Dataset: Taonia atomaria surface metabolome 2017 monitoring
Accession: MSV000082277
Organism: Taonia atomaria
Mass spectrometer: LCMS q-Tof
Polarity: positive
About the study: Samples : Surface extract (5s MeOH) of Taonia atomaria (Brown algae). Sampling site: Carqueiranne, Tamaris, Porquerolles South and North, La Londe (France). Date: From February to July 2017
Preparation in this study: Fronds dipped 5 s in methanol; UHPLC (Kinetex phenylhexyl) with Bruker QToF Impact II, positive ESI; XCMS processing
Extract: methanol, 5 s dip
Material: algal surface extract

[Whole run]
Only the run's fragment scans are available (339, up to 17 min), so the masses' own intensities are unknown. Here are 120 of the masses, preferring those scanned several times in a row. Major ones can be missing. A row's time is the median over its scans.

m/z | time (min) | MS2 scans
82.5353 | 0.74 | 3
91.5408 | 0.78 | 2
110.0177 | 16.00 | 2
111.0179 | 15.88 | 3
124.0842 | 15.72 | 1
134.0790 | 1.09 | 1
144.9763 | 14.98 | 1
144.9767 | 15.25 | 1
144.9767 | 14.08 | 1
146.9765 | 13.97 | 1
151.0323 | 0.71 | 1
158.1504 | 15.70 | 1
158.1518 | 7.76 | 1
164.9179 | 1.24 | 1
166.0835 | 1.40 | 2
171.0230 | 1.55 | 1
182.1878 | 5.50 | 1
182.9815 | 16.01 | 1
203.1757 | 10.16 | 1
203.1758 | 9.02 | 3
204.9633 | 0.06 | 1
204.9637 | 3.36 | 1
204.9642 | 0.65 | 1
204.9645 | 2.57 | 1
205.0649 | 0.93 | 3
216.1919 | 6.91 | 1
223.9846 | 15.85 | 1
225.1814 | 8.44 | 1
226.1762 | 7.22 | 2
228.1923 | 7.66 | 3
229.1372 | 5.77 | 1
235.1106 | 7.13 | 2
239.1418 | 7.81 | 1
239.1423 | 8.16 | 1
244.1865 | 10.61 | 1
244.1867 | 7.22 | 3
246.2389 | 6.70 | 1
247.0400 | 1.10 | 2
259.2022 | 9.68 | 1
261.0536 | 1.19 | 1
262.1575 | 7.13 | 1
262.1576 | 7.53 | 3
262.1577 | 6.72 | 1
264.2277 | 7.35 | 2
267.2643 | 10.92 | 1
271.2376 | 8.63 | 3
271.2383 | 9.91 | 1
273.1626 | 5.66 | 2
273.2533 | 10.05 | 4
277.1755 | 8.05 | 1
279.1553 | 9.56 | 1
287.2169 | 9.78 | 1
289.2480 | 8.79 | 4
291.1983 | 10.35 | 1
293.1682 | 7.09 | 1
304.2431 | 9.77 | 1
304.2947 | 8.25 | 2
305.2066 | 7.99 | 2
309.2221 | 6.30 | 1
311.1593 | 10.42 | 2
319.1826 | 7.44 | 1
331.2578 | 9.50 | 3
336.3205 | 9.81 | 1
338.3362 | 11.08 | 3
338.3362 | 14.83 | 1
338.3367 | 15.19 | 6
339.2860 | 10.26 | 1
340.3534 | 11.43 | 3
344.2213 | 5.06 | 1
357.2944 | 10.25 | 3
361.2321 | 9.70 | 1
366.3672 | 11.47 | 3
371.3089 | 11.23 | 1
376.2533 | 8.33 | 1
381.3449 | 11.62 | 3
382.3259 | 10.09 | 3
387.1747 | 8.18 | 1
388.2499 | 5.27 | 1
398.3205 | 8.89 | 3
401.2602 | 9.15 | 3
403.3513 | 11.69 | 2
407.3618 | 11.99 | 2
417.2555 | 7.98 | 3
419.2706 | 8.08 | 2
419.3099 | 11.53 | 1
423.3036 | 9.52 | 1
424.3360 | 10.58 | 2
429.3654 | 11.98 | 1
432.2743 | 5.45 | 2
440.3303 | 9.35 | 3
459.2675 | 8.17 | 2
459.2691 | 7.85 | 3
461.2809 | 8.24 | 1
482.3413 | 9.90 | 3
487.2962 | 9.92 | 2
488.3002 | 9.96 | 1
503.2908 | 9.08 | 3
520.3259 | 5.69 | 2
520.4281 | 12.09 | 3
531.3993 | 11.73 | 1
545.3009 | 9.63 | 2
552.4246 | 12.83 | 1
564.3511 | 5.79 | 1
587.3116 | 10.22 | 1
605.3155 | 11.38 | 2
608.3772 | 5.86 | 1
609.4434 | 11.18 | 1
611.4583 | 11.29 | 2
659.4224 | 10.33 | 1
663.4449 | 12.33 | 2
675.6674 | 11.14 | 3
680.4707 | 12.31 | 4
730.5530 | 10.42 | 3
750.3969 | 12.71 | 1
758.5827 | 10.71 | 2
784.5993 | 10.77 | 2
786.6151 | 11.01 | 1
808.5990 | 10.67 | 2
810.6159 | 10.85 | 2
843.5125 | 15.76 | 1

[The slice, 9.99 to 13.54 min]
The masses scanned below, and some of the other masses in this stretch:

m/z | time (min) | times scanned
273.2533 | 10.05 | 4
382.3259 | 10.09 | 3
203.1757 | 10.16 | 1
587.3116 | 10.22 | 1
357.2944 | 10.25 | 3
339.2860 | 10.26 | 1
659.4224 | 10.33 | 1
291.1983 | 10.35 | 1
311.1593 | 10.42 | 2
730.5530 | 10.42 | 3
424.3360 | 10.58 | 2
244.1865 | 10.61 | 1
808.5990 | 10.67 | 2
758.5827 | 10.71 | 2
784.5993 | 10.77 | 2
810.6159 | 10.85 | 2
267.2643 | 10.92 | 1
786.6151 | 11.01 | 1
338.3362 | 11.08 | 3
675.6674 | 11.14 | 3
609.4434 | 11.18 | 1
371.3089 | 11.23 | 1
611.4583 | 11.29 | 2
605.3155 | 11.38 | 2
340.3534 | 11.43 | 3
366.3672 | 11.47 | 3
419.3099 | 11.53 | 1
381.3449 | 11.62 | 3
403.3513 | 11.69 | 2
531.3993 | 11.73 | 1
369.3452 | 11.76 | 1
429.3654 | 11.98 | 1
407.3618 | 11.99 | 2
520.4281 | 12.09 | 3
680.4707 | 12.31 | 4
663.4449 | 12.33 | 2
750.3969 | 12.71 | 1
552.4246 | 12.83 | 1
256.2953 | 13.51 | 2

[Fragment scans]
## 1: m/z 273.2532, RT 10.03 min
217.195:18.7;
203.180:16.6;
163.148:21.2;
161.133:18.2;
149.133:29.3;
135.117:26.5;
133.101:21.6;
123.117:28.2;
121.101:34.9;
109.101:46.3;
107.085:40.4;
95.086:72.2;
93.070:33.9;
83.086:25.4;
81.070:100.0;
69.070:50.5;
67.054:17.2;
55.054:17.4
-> Small ions: 83.086 C6H11+, 81.070 C6H9+, 69.070 C5H9+, 67.054 C5H7+, 55.054 C4H7+. Candidate ion formulas, none certain: C15H33N2O2+ 0.09. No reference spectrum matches.

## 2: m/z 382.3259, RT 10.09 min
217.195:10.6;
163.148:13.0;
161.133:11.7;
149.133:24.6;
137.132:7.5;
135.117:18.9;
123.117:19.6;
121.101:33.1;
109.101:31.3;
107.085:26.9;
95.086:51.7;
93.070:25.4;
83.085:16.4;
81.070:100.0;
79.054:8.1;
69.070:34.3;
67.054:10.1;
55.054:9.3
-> Ion C23H44NO3+, likely [M+NH4]+ of C23H40O3; structure open. (p = 0.86). Class: Prenol lipids.
Peak formulas, by exact mass:
  m/z 55.054 C4H7+
  m/z 67.054 C5H7+
  m/z 69.070 C5H9+
  m/z 79.054 C6H7+
  m/z 81.070 C6H9+
  m/z 83.085 C6H11+
  m/z 93.070 C7H9+
  m/z 95.086 C7H11+
  m/z 107.085 C8H11+
  m/z 109.101 C8H13+
  m/z 121.101 C9H13+
  m/z 123.117 C9H15+
  m/z 135.117 C10H15+
  m/z 137.132 C10H17+
  m/z 149.133 C11H17+
  m/z 161.133 C12H17+
  m/z 163.148 C12H19+

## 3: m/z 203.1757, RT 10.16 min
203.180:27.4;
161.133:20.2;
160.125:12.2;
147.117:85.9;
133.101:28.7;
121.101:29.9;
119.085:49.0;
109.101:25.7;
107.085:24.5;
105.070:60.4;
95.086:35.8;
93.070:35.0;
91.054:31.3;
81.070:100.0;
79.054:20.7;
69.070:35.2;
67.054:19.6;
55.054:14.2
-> Small ions: 109.101 C8H13+, 95.086 C7H11+, 81.070 C6H9+, 69.070 C5H9+, 67.054 C5H7+, 55.054 C4H7+. No confident formula. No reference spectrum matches.

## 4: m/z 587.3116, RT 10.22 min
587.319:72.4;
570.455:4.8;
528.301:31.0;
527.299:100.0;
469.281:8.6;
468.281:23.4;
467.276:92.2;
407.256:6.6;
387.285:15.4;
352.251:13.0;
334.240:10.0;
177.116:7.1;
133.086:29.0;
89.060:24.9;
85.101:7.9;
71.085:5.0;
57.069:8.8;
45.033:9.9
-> Small ions: 89.060 C4H9O2+, 85.101 C6H13+, 57.069 C4H9+, 45.033 C2H5O+. Often a marker: 89.060 (polyethylene glycol unit); isomers are possible. No confident formula. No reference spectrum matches.

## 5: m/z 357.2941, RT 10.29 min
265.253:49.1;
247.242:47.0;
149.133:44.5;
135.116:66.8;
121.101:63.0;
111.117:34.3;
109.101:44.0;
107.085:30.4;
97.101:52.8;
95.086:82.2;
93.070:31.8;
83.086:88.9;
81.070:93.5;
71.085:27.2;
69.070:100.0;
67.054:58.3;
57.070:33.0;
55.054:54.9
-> Small ions: 149.133 C11H17+, 135.116 C10H15+, 121.101 C9H13+, 111.117 C8H15+, 109.101 C8H13+, 107.085 C8H11+, 97.101 C7H13+, 95.086 C7H11+, 93.070 C7H9+, 83.086 C6H11+, 81.070 C6H9+, 71.085 C5H11+, 69.070 C5H9+, 67.054 C5H7+, 57.070 C4H9+, 55.054 C4H7+. No confident formula. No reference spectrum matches.

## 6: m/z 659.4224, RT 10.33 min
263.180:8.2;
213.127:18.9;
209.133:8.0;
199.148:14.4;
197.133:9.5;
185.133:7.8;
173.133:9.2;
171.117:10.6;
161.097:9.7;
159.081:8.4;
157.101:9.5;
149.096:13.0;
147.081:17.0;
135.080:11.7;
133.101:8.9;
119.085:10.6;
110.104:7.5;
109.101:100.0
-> [M+H]+ of C42H58O6, probably Fucoxanthin, CC(=O)OC1CC(C)(C)C(=C=CC(C)=CC=CC(C)=CC=CC=C(C)C=CC=C(C)C(=O)CC23OC2(C)CC(O)CC3(C)C)C(C)(O)C1. (p = 0.87). Class: Prenol lipids.
Peak formulas, by exact mass:
  m/z 109.101 C8H13+
  m/z 119.085 C9H11+
  m/z 133.101 C10H13+
  m/z 135.080 C9H11O+
  m/z 147.081 C10H11O+
  m/z 149.096 C10H13O+
  m/z 157.101 C12H13+
  m/z 159.081 C11H11O+
  m/z 161.097 C11H13O+
  m/z 171.117 C13H15+
  m/z 173.133 C13H17+
  m/z 185.133 C14H17+
  m/z 197.133 C15H17+
  m/z 199.148 C15H19+
  m/z 209.133 C16H17+
  m/z 213.127 C15H17O+
  m/z 263.180 C20H23+
Chance of each structure for C42H58O6 [M+H]+:
  Fucoxanthin, CC(=O)OC1CC(C)(C)C(=C=CC(C)=CC=CC(C)=CC=CC=C(C)C=CC=C(C)C(=O)CC23OC2(C)CC(O)CC3(C)C)C(C)(O)C1 (0.87)
  something else (0.13)

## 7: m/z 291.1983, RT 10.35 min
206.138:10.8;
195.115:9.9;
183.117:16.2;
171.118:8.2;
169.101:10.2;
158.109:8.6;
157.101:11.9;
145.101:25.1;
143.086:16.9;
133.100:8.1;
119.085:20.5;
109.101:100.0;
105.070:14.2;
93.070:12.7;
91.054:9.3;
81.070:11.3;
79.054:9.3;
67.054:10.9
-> Small ions: 91.054 C7H7+, 81.070 C6H9+, 79.054 C6H7+, 67.054 C5H7+. No confident formula. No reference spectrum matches.

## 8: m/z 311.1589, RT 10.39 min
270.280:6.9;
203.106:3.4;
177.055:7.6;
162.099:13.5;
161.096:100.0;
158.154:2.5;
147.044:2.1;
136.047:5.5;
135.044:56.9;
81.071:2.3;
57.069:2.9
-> Candidate ion formulas, none certain: C15H23N2O5+ 0.19. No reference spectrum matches.

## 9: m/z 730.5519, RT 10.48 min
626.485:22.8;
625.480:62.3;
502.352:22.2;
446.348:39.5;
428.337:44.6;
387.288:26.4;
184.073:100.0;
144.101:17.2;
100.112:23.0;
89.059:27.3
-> Small ions: 100.112 C6H14N+, 89.059 C4H9O2+. Often a marker: 89.059 (polyethylene glycol unit); isomers are possible. Candidate ion formulas, none certain: C42H77NNaO7+ 0.14. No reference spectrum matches.

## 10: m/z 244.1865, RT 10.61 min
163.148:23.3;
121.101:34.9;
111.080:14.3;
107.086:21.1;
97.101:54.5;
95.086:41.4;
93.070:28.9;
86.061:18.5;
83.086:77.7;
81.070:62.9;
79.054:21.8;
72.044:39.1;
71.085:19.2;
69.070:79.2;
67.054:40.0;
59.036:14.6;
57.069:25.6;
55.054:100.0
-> Small ions: 95.086 C7H11+. No confident formula. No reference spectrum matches.

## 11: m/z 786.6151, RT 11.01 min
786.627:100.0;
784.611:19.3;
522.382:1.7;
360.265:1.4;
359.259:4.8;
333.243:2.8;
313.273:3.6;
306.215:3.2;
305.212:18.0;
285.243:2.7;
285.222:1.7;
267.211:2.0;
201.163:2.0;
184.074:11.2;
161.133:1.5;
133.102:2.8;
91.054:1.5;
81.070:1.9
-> Small ions: 161.133 C12H17+, 133.102 C10H13+, 91.054 C7H7+, 81.070 C6H9+. No confident formula. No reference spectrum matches.

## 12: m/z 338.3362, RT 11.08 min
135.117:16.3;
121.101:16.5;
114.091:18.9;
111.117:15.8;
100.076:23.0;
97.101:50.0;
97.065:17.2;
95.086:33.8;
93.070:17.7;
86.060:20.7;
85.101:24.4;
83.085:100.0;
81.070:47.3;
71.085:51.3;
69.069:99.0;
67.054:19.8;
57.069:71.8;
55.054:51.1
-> Tentatively the lipid FA 22:1 amide (C22H43NO, [M+H]+). (p = 0.51).
Peak formulas, by exact mass:
  m/z 55.054 C4H7+
  m/z 57.069 C4H9+
  m/z 67.054 C5H7+
  m/z 69.069 C5H9+
  m/z 71.085 C5H11+
  m/z 81.070 C6H9+
  m/z 83.085 C6H11+
  m/z 85.101 C6H13+
  m/z 86.060 C4H8NO+
  m/z 93.070 C7H9+
  m/z 95.086 C7H11+
  m/z 97.065 C6H9O+
  m/z 97.101 C7H13+
  m/z 100.076 C5H10NO+
  m/z 111.117 C8H15+
  m/z 114.091 C6H12NO+
  m/z 121.101 C9H13+
  m/z 135.117 C10H15+

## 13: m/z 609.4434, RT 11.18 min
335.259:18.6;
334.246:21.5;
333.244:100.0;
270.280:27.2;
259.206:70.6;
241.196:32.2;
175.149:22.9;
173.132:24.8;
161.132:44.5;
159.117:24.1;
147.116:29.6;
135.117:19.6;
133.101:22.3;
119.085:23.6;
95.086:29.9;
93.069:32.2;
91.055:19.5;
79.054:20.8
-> Best ion formula, uncertain: C39H61O5+.
Peak formulas, by exact mass:
  m/z 79.054 C6H7+
  m/z 91.055 C7H7+
  m/z 93.069 C7H9+
  m/z 95.086 C7H11+
  m/z 119.085 C9H11+
  m/z 133.101 C10H13+
  m/z 135.117 C10H15+
  m/z 147.116 C11H15+
  m/z 159.117 C12H15+
  m/z 161.132 C12H17+
  m/z 173.132 C13H17+
  m/z 175.149 C13H19+
  m/z 241.196 C18H25+
  m/z 259.206 C18H27O+
  m/z 333.244 C21H33O3+
  m/z 335.259 C21H35O3+

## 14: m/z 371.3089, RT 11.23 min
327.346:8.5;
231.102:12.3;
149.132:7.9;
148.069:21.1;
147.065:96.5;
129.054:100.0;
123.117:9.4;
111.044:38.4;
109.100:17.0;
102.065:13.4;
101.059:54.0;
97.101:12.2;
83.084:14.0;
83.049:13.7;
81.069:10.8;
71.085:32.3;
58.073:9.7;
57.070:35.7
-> Small ions: 149.132 C11H17+, 123.117 C9H15+, 111.044 C6H7O2+, 97.101 C7H13+, 81.069 C6H9+, 71.085 C5H11+, 57.070 C4H9+. No confident formula. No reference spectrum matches.

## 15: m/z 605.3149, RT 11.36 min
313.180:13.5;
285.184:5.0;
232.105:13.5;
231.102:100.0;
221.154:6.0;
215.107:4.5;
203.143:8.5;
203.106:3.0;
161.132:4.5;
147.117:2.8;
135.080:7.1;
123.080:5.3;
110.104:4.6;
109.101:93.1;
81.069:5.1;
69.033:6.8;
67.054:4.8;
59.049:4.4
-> Small ions: 109.101 C8H13+, 81.069 C6H9+. No confident formula. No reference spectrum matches.

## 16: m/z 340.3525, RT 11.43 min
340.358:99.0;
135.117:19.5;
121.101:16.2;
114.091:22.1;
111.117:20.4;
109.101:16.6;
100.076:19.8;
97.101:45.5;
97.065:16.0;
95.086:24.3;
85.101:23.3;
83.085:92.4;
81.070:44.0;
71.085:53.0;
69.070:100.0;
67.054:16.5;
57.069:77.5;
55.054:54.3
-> Best ion formula, uncertain: C22H46NO+. (p = 0.69).
Peak formulas, by exact mass:
  m/z 55.054 C4H7+
  m/z 57.069 C4H9+
  m/z 67.054 C5H7+
  m/z 69.070 C5H9+
  m/z 71.085 C5H11+
  m/z 81.070 C6H9+
  m/z 83.085 C6H11+
  m/z 85.101 C6H13+
  m/z 95.086 C7H11+
  m/z 97.065 C6H9O+
  m/z 97.101 C7H13+
  m/z 100.076 C5H10NO+
  m/z 109.101 C8H13+
  m/z 111.117 C8H15+
  m/z 114.091 C6H12NO+
  m/z 121.101 C9H13+
  m/z 135.117 C10H15+
  m/z 340.358 C22H46NO+ (precursor)
Chance of each structure for C22H45NO [M+H]+:
  Docosanamide, CCCCCCCCCCCCCCCCCCCCCC(N)=O (0.15)
  something else (0.85)

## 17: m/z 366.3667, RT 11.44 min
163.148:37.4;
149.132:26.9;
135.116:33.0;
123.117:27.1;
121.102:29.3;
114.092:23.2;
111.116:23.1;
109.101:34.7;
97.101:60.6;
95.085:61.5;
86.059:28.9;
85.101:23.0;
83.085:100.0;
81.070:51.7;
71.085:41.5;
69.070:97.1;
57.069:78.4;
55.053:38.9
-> Small ions: 163.148 C12H19+, 149.132 C11H17+, 135.116 C10H15+, 123.117 C9H15+, 121.102 C9H13+, 114.092 C6H12NO+, 109.101 C8H13+, 97.101 C7H13+, 95.085 C7H11+, 86.059 C4H8NO+, 85.101 C6H13+, 83.085 C6H11+, 81.070 C6H9+, 71.085 C5H11+, 69.070 C5H9+, 57.069 C4H9+, 55.053 C4H7+. No confident formula. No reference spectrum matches.

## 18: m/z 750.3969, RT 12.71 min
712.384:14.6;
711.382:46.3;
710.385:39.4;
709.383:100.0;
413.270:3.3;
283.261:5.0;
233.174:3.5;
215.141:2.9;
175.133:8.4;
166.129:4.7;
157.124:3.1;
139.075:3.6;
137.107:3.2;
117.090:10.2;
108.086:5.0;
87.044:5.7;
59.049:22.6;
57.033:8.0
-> Small ions: 87.044 C4H7O2+, 59.049 C3H7O+, 57.033 C3H5O+. Candidate ion formulas, none certain: C37H61NNaO13+ 0.10. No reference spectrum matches.

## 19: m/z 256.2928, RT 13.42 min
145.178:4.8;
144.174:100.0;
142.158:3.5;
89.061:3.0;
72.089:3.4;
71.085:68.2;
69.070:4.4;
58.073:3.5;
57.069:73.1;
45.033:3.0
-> No confident formula. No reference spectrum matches.

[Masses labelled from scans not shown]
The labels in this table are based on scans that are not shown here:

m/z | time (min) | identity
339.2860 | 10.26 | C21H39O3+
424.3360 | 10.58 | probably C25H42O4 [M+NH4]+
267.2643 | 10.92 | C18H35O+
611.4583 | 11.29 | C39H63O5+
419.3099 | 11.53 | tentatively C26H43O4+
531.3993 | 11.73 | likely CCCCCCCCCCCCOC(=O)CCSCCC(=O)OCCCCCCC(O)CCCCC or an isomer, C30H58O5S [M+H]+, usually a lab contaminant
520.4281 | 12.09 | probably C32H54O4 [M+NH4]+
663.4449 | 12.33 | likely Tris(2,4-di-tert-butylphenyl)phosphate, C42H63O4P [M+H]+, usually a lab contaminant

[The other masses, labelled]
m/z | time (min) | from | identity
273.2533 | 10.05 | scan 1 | not assigned
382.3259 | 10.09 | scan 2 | probably C23H40O3 [M+NH4]+
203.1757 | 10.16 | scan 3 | not assigned
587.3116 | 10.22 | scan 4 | not assigned
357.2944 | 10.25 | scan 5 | not assigned
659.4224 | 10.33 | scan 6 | likely Fucoxanthin, C42H58O6 [M+H]+
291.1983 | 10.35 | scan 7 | not assigned
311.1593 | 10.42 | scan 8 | not assigned
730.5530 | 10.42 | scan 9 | not assigned
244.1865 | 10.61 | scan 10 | not assigned
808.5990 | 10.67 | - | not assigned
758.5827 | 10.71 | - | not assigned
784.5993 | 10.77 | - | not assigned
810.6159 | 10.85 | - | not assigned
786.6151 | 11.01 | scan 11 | not assigned
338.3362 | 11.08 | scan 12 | tentatively FA 22:1 amide, C22H43NO [M+H]+, usually a lab contaminant
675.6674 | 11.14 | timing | probably [2M+H]+ of the molecule that gives 338.3362 (tentatively FA 22:1 amide), usually a lab contaminant
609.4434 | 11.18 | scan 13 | tentatively C39H61O5+
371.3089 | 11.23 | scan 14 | not assigned
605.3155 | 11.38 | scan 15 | not assigned
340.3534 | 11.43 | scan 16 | tentatively C22H46NO+
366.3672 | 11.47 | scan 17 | not assigned
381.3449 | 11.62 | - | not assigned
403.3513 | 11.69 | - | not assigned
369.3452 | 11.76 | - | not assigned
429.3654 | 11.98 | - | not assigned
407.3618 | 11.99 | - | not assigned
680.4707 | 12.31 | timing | probably [M+NH4]+ of the molecule that gives 663.4449 (likely Tris(2,4-di-tert-butylphenyl)phosphate), usually a lab contaminant
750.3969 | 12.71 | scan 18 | not assigned
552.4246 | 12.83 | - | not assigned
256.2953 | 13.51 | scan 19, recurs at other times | not assigned (perhaps background, or a peak's tail)

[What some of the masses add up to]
- At 11.08 min, 2 masses probably come from one molecule, tentatively FA 22:1 amide (C22H43NO), usually a lab contaminant: 338.3362 [M+H]+ and 675.6674 [2M+H]+.
- At 12.33 min, 2 masses probably come from one molecule, likely Tris(2,4-di-tert-butylphenyl)phosphate (C42H63O4P), usually a lab contaminant: 663.4449 [M+H]+ and 680.4707 [M+NH4]+.